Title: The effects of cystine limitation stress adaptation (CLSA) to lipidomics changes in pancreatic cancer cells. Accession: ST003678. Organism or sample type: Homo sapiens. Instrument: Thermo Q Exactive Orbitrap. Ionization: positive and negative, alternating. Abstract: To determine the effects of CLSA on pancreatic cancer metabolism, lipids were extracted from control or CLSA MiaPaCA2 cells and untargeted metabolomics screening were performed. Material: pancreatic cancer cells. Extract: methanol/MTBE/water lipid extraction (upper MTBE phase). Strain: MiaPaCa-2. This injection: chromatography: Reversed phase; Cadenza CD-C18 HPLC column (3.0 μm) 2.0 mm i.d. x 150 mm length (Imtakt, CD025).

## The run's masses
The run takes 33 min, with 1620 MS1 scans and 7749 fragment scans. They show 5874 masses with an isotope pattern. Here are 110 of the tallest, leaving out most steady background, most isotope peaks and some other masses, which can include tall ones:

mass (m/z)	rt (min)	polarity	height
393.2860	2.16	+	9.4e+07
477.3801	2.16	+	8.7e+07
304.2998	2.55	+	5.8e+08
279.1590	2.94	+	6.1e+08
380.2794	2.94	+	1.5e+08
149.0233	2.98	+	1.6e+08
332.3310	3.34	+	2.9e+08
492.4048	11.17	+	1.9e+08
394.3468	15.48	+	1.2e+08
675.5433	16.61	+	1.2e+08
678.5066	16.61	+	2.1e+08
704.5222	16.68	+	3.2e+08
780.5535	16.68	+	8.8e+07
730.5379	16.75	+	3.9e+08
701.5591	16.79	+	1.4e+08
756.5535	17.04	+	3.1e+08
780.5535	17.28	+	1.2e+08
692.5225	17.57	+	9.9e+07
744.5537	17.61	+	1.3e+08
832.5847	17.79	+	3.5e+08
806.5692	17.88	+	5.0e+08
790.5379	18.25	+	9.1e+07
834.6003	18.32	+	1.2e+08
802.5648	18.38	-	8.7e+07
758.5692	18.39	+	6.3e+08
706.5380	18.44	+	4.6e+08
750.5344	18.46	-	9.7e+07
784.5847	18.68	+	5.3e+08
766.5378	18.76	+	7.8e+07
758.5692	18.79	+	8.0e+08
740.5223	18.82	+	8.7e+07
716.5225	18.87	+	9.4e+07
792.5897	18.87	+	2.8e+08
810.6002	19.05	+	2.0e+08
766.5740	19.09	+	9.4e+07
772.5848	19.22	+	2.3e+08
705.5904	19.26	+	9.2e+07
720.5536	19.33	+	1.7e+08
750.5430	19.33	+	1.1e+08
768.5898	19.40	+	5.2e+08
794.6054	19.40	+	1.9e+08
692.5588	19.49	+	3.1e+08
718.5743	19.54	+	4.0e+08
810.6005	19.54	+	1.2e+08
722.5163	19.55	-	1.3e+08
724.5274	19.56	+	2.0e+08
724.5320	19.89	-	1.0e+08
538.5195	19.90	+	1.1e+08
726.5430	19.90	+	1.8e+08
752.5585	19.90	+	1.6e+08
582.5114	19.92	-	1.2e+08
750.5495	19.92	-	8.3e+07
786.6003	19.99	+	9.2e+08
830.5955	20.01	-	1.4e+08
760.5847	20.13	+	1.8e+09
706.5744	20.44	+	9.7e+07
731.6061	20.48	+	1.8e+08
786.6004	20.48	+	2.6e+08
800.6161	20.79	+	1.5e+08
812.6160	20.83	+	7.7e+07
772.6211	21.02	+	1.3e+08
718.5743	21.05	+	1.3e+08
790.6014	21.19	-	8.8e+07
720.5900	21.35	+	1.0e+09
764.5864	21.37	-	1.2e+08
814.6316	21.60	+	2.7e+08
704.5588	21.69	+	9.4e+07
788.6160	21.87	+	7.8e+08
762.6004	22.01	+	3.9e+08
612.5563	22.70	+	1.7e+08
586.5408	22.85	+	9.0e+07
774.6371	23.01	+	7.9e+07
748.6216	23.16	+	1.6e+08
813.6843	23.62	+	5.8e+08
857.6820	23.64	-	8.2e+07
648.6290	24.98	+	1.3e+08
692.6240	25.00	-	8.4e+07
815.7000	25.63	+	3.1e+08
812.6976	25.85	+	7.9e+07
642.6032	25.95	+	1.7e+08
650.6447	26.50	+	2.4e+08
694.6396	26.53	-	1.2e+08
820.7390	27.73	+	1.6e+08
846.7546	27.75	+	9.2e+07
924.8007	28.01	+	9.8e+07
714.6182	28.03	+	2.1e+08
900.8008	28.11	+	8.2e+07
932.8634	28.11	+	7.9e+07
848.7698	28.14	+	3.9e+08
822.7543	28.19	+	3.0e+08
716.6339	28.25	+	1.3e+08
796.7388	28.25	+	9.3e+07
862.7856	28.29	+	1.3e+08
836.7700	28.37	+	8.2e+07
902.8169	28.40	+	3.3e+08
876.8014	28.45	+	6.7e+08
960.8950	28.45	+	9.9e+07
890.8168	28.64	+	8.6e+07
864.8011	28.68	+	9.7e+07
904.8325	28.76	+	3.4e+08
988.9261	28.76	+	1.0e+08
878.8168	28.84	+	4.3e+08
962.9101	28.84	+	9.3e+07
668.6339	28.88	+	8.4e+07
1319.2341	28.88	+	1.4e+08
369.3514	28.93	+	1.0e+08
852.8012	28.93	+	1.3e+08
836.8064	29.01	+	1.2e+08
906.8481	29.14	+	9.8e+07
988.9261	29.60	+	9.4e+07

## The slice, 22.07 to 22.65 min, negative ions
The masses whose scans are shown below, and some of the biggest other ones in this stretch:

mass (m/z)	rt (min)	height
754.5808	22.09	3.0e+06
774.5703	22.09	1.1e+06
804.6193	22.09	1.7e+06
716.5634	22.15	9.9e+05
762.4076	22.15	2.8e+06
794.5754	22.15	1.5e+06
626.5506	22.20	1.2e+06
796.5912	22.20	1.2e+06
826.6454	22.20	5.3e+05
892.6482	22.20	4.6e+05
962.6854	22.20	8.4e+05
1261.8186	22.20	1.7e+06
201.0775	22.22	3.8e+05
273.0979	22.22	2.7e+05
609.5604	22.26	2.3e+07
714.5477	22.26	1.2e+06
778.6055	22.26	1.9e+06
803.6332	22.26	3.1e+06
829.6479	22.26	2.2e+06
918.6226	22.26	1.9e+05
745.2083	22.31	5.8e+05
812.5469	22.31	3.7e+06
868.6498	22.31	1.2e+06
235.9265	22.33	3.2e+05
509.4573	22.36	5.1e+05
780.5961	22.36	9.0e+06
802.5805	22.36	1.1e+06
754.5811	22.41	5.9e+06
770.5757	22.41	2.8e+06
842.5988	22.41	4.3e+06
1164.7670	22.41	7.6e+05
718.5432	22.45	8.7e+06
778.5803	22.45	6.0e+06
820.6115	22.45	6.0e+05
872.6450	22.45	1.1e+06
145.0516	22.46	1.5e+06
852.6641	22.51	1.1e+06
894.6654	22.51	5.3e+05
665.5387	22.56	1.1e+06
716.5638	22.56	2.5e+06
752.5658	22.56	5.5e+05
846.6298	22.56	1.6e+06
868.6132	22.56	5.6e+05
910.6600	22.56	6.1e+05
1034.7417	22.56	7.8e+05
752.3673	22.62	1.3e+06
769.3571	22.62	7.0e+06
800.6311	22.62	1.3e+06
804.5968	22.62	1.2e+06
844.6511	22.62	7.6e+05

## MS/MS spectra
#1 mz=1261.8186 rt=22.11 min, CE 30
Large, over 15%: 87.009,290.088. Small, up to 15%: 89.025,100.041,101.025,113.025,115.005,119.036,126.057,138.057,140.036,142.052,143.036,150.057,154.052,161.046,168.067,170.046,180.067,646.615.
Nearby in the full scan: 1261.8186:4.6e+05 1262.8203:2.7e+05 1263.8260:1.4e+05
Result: Ion C65H117N2O21-, likely [M-H]- of C65H118N2O21; structure open.
Structure candidates for C65H118N2O21 [M-H]-, most likely first:
- 0.18 GM3 d18:1/24:1, CCCCCCCCC=CCCCCCCCCCCCCCC(=O)NC(COC1OC(CO)C(OC2OC(CO)C(O)C(OC3(C(=O)O)CC(O)C(NC(C)=O)C(C(O)C(O)CO)O3)C2O)C(O)C1O)C(O)C=CCCCCCCCCCCCCC
- 0.12 GM3 d20:1/22:1, CCCCCCCCC=CCCCCCCCCCCCC(=O)NC(COC1OC(CO)C(OC2OC(CO)C(O)C(OC3(C(=O)O)CC(O)C(NC(C)=O)C(C(O)C(O)CO)O3)C2O)C(O)C1O)C(O)C=CCCCCCCCCCCCCCCC
- 0.04 CCCCCCC=CCCCCCCCCCC(=O)NC(COC1OC(CO)C(OC2OC(CO)C(O)C(OC3(C(=O)O)CC(O)C(NC(C)=O)C(C(O)C(O)CO)O3)C2O)C(O)C1O)C(O)C=CCCCCCCCCCCCCCCCCCCC
- 0.66 not listed
Annotated peaks:
- 87.009 C3H3O3-
- 101.025 C4H5O3-
- 113.025 C5H5O3-
- 119.036 C4H7O4-
- 126.057 C6H8NO2-
- 140.036 C6H6NO3-
- 142.052 C6H8NO3-
- 143.036 C6H7O4-
- 150.057 C8H8NO2-
- 168.067 C8H10NO3-
- 170.046 C7H8NO4-
- 290.088 C11H16NO8-

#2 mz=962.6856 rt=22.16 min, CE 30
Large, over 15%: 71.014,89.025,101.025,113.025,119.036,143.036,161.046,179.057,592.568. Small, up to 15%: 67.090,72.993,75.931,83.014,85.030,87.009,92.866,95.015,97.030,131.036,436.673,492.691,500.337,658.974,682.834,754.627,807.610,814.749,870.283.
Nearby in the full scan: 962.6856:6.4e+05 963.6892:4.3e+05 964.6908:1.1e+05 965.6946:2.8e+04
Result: Low-mass fragments fit 89.025 C3H5O3-, 87.009 C3H3O3-, 85.030 C4H5O2-, 83.014 C4H3O2-, 72.993 C2HO3-, 71.014 C3H3O2-. Often a marker: 89.025 (lactate); isomers are possible.

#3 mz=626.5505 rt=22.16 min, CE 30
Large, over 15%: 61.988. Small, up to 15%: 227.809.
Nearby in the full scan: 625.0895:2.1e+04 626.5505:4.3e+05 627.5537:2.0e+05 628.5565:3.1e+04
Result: Ranked ion formulas (unconfirmed): C41H72NO3- 0.57.

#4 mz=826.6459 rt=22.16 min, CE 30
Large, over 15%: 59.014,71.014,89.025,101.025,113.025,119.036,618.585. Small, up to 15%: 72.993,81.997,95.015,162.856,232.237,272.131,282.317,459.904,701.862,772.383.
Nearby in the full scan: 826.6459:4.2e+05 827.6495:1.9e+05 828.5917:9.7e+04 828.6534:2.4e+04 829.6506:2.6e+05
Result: Low-mass fragments fit 89.025 C3H5O3-, 72.993 C2HO3-, 71.014 C3H3O2-, 59.014 C2H3O2-. Often a marker: 89.025 (lactate); isomers are possible.

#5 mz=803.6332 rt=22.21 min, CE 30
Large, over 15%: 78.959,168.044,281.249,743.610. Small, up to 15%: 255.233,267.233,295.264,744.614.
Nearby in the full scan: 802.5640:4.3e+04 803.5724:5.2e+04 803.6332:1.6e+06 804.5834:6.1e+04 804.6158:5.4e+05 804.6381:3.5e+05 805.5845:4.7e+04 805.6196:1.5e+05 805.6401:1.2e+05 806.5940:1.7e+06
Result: Likely the lipid SM 38:1;O2 (C43H87N2O6P, [M+HCOO]-).
Annotated peaks:
- 78.959 O3P-
- 168.044 C4H11NO4P-
- 281.249 C18H33O2-
- 743.610 C42H84N2O6P- loss of C2H4O2

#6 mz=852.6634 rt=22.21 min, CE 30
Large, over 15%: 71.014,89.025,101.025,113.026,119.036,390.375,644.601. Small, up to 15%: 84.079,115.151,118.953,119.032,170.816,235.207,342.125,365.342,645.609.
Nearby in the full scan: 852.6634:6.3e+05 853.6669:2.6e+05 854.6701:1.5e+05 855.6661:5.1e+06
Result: Low-mass fragments fit 89.025 C3H5O3-, 71.014 C3H3O2-. Often a marker: 89.025 (lactate); isomers are possible.

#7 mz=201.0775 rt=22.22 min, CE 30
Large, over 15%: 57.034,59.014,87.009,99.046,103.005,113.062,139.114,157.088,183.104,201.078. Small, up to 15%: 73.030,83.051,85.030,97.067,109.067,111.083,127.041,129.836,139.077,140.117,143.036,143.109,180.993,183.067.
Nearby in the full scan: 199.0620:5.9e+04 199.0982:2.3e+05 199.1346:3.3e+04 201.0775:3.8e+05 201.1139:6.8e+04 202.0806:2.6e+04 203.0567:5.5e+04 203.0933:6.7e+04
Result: Best ion formula, uncertain: C9H13O5-.
Annotated peaks:
- 57.034 C3H5O-
- 59.014 C2H3O2-
- 83.051 C5H7O-
- 87.009 C3H3O3-
- 97.067 C6H9O-
- 111.083 C7H11O- loss of C2H2O4
- 127.041 C6H7O3- loss of C3H6O2
- 139.077 C8H11O2- loss of CH2O3
- 157.088 C8H13O3- loss of CO2
- 201.078 C9H13O5- precursor

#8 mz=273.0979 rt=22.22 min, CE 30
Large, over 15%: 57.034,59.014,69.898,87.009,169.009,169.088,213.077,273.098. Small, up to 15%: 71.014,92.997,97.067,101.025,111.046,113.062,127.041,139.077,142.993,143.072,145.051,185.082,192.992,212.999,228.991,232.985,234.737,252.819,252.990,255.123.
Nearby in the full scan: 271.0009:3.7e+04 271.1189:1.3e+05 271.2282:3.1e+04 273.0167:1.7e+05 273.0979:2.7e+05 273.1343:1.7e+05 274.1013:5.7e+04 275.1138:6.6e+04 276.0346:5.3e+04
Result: Ion formula C12H17O7-; adduct and structure open.
Annotated peaks:
- 57.034 C3H5O-
- 59.014 C2H3O2-
- 71.014 C3H3O2-
- 87.009 C3H3O3-
- 97.067 C6H9O-
- 111.046 C6H7O2-
- 127.041 C6H7O3-
- 143.072 C7H11O3-
- 145.051 C6H9O4-
- 169.088 C9H13O3-
- 213.077 C10H13O5- loss of C2H4O2
- 273.098 C12H17O7- precursor

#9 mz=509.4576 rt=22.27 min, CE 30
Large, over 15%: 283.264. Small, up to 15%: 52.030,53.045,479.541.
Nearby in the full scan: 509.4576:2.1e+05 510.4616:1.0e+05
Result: Ion C32H61O4-, likely [M-H]- of C32H62O4; structure open.
Structure candidates for C32H62O4 [M-H]-, most likely first:
- 0.24 3-octadecanoyloxytetradecanoic acid, CCCCCCCCCCCCCCCCCC(=O)OC(CCCCCCCCCCC)CC(=O)O
- 0.13 9-octadecanoyloxytetradecanoic acid, CCCCCCCCCCCCCCCCCC(=O)OC(CCCCC)CCCCCCCC(=O)O
- 0.12 7-octadecanoyloxytetradecanoic acid, CCCCCCCCCCCCCCCCCC(=O)OC(CCCCCCC)CCCCCC(=O)O
- 0.12 8-octadecanoyloxytetradecanoic acid, CCCCCCCCCCCCCCCCCC(=O)OC(CCCCCC)CCCCCCC(=O)O
- 0.11 5-octadecanoyloxytetradecanoic acid, CCCCCCCCCCCCCCCCCC(=O)OC(CCCCCCCCC)CCCC(=O)O
- 0.28 not listed
Annotated peaks:
- 283.264 C18H35O2-

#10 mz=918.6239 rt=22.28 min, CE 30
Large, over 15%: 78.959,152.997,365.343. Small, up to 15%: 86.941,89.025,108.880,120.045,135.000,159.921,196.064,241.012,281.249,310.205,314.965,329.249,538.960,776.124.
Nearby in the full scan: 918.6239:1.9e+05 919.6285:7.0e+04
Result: Best ion formula, uncertain: C52H89NO10P-.
Annotated peaks:
- 78.959 O3P-
- 89.025 C3H5O3-
- 120.045 C7H6NO-
- 152.997 C3H6O5P-
- 241.012 C6H10O8P-
- 281.249 C18H33O2-
- 329.249 C22H33O2-
- 365.343 C24H45O2-

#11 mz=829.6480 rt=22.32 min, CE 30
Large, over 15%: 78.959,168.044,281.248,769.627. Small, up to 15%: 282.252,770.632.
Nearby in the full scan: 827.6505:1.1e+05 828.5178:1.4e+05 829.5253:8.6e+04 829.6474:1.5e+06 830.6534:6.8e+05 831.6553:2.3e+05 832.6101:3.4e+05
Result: Level 3: SM 40:2;O2 | C45H89N2O6P | [M+HCOO]-. Sum composition; the individual chains are not resolved.
Annotated peaks:
- 78.959 O3P-
- 168.044 C4H11NO4P-
- 281.248 C18H33O2-

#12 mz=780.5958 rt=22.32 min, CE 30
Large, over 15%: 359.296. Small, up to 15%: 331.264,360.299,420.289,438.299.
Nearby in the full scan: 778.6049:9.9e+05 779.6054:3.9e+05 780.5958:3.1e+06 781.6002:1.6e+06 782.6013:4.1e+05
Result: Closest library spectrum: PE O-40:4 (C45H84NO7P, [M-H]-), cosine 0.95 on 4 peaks; too weak to name it.

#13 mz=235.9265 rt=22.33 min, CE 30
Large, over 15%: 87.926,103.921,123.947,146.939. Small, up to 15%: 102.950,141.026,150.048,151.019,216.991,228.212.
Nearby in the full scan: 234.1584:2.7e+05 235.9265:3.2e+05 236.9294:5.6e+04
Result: Reads as inorganic or metal-containing ion.

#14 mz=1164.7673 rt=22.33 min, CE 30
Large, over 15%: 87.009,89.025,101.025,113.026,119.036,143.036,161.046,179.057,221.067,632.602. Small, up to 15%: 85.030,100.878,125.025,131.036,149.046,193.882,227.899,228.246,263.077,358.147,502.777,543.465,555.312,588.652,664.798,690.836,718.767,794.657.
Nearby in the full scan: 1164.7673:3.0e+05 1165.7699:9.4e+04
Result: Ion C60H110NO20-, likely [M+HCOO]- of C59H109NO18; structure open.
Structure candidates for C59H109NO18 [M+HCOO]-, most likely first:
- 0.10 CCCCCCCCC=CCCCCCCCC(=O)NC(COC1OC(CO)C(OC2OC(CO)C(OC3OC(CO)C(O)C(O)C3O)C(O)C2O)C(O)C1O)C(O)C=CCCCCCCCCCCCCCCCCCC
- 0.05 CCCCCCCCCC=CCCCCCCCC(=O)NC(COC1OC(CO)C(OC2OC(CO)C(OC3OC(CO)C(O)C(O)C3O)C(O)C2O)C(O)C1O)C(O)C=CCCCCCCCCCCCCCCCCC
- 0.04 CCCCCCCCC=CCCCCCCCCCC(=O)NC(COC1OC(CO)C(OC2OC(CO)C(OC3OC(CO)C(O)C(O)C3O)C(O)C2O)C(O)C1O)C(O)C=CCCCCCCCCCCCCCCCC
- 0.04 CCCCCCCCCC=CCCCCCCCCCC(=O)NC(COC1OC(CO)C(OC2OC(CO)C(OC3OC(CO)C(O)C(O)C3O)C(O)C2O)C(O)C1O)C(O)C=CCCCCCCCCCCCCCCC
- 0.04 CCCCCC=CCCCCCCCC(=O)NC(COC1OC(CO)C(OC2OC(CO)C(OC3OC(CO)C(O)C(O)C3O)C(O)C2O)C(O)C1O)C(O)C=CCCCCCCCCCCCCCCCCCCCCC
- 0.73 not listed
Annotated peaks:
- 85.030 C4H5O2-
- 87.009 C3H3O3-
- 89.025 C3H5O3-
- 101.025 C4H5O3-
- 119.036 C4H7O4-
- 125.025 C6H5O3-
- 131.036 C5H7O4-
- 143.036 C6H7O4-
- 149.046 C5H9O5-
- 161.046 C6H9O5-
- 179.057 C6H11O6-
- 221.067 C8H13O7-
- 263.077 C10H15O8-

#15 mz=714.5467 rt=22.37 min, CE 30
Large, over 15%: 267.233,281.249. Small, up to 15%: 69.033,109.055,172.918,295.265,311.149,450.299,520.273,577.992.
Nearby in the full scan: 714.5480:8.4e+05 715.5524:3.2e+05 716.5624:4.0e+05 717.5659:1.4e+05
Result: Ion C40H77NO7P-, likely [M-H]- of C40H78NO7P; structure open. Likely class: Glycerophospholipids.
Annotated peaks:
- 267.233 C17H31O2-
- 281.249 C18H33O2-
- 295.265 C19H35O2-
- 450.299 C22H45NO6P-

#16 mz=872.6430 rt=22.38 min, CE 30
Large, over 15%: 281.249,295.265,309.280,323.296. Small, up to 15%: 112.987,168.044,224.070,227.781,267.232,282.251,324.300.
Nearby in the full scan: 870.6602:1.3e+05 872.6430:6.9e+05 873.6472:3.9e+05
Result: Best ion formula, uncertain: C48H91NO10P-.
Annotated peaks:
- 168.044 C4H11NO4P-
- 281.249 C18H33O2-
- 295.265 C19H35O2-
- 309.280 C20H37O2-
- 323.296 C21H39O2-

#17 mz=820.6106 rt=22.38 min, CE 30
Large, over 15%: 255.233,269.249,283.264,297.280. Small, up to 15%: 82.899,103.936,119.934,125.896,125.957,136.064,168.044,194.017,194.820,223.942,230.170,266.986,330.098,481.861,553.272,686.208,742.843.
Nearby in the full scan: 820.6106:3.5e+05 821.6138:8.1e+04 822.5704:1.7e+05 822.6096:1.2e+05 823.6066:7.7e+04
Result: Likely the lipid PC 35:0 (C43H86NO8P, [M+HCOO]-). This scan alone may not settle the call.
Annotated peaks:
- 168.044 C4H11NO4P-
- 255.233 C16H31O2-
- 269.249 C17H33O2-
- 283.264 C18H35O2-
- 297.280 C19H37O2-

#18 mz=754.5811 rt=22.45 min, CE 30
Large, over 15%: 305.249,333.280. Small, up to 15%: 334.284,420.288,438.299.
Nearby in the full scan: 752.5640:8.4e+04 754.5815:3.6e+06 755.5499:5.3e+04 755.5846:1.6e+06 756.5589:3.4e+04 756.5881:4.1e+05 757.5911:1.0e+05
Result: Ranked ion formulas (unconfirmed): C43H80NO9- 0.29.

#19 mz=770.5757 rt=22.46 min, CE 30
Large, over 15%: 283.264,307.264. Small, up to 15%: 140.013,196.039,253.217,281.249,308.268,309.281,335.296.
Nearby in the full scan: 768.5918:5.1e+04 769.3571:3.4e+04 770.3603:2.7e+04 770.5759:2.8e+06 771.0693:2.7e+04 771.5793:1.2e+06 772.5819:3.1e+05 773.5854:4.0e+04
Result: Ion C43H81NO8P-, likely [M-H]- of C43H82NO8P; structure open.
Annotated peaks:
- 140.013 C2H7NO4P-
- 281.249 C18H33O2-
- 283.264 C18H35O2-
- 307.264 C20H35O2-
- 309.281 C20H37O2-

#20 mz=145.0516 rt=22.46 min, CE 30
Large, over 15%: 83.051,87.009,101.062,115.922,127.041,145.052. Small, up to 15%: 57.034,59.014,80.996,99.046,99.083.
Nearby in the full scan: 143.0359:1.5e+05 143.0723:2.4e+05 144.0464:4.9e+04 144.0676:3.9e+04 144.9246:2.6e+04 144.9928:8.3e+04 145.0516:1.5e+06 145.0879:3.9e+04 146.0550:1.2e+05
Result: Best ion formula, uncertain: C6H9O4-.
Annotated peaks:
- 57.034 C3H5O- loss of C3H4O3
- 83.051 C5H7O- loss of CH2O3
- 87.009 C3H3O3- loss of C3H6O
- 101.062 C5H9O2- loss of CO2
- 127.041 C6H7O3- loss of H2O
- 145.052 C6H9O4- precursor

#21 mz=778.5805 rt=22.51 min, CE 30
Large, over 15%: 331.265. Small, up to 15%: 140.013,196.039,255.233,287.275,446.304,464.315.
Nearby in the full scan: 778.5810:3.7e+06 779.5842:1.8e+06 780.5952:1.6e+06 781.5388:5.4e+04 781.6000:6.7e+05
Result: [M-H]- of PE O-40:5, C45H82NO7P.
Annotated peaks:
- 255.233 C16H31O2-
- 287.275 C21H35-
- 331.265 C22H35O2-
- 446.304 C23H45NO5P-
- 464.315 C23H47NO6P-

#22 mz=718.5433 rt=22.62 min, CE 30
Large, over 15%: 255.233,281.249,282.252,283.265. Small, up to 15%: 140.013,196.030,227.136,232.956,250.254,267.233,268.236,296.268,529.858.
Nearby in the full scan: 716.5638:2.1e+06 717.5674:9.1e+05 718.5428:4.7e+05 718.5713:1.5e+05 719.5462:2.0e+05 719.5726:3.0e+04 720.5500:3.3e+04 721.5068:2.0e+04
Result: [M-H]- of PE 16:0_18:0, C39H78NO8P (rule-based lipid annotation).
Annotated peaks:
- 255.233 C16H31O2-
- 267.233 C17H31O2-
- 281.249 C18H33O2-
- 283.265 C18H35O2-

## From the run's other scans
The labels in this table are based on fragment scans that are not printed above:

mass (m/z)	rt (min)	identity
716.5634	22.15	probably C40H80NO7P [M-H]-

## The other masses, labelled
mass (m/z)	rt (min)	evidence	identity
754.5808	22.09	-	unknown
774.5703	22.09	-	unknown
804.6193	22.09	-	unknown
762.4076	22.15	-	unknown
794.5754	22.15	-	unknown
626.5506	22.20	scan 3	unknown
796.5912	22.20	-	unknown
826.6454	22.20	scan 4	unknown
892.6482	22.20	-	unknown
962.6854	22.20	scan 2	unknown
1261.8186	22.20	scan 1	probably C65H118N2O21 [M-H]-
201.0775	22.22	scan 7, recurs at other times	tentatively C9H13O5- (perhaps background, or a peak's tail)
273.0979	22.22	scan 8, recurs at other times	C12H17O7- (perhaps background, or a peak's tail)
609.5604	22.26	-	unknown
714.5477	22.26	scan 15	probably C40H78NO7P [M-H]-
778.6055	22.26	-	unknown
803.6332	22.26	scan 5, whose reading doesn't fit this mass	unknown
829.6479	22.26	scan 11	SM 40:2;O2, C45H89N2O6P [M+HCOO]-
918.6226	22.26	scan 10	tentatively C52H89NO10P-
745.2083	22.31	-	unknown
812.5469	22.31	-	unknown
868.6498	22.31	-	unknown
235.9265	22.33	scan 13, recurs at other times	probably an inorganic or metal-containing ion (perhaps background, or a peak's tail)
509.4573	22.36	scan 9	probably C32H62O4 [M-H]-
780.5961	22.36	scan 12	unknown
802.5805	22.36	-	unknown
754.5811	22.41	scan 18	unknown
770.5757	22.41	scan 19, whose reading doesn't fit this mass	unknown
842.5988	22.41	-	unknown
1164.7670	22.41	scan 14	probably C59H109NO18 [M+HCOO]-
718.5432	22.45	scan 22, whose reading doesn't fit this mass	unknown
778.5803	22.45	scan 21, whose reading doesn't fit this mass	unknown
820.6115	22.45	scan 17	likely PC 35:0, C43H86NO8P [M+HCOO]-
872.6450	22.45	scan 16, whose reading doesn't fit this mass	unknown
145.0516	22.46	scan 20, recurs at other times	tentatively C6H9O4- (perhaps background, or a peak's tail)
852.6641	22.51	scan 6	unknown
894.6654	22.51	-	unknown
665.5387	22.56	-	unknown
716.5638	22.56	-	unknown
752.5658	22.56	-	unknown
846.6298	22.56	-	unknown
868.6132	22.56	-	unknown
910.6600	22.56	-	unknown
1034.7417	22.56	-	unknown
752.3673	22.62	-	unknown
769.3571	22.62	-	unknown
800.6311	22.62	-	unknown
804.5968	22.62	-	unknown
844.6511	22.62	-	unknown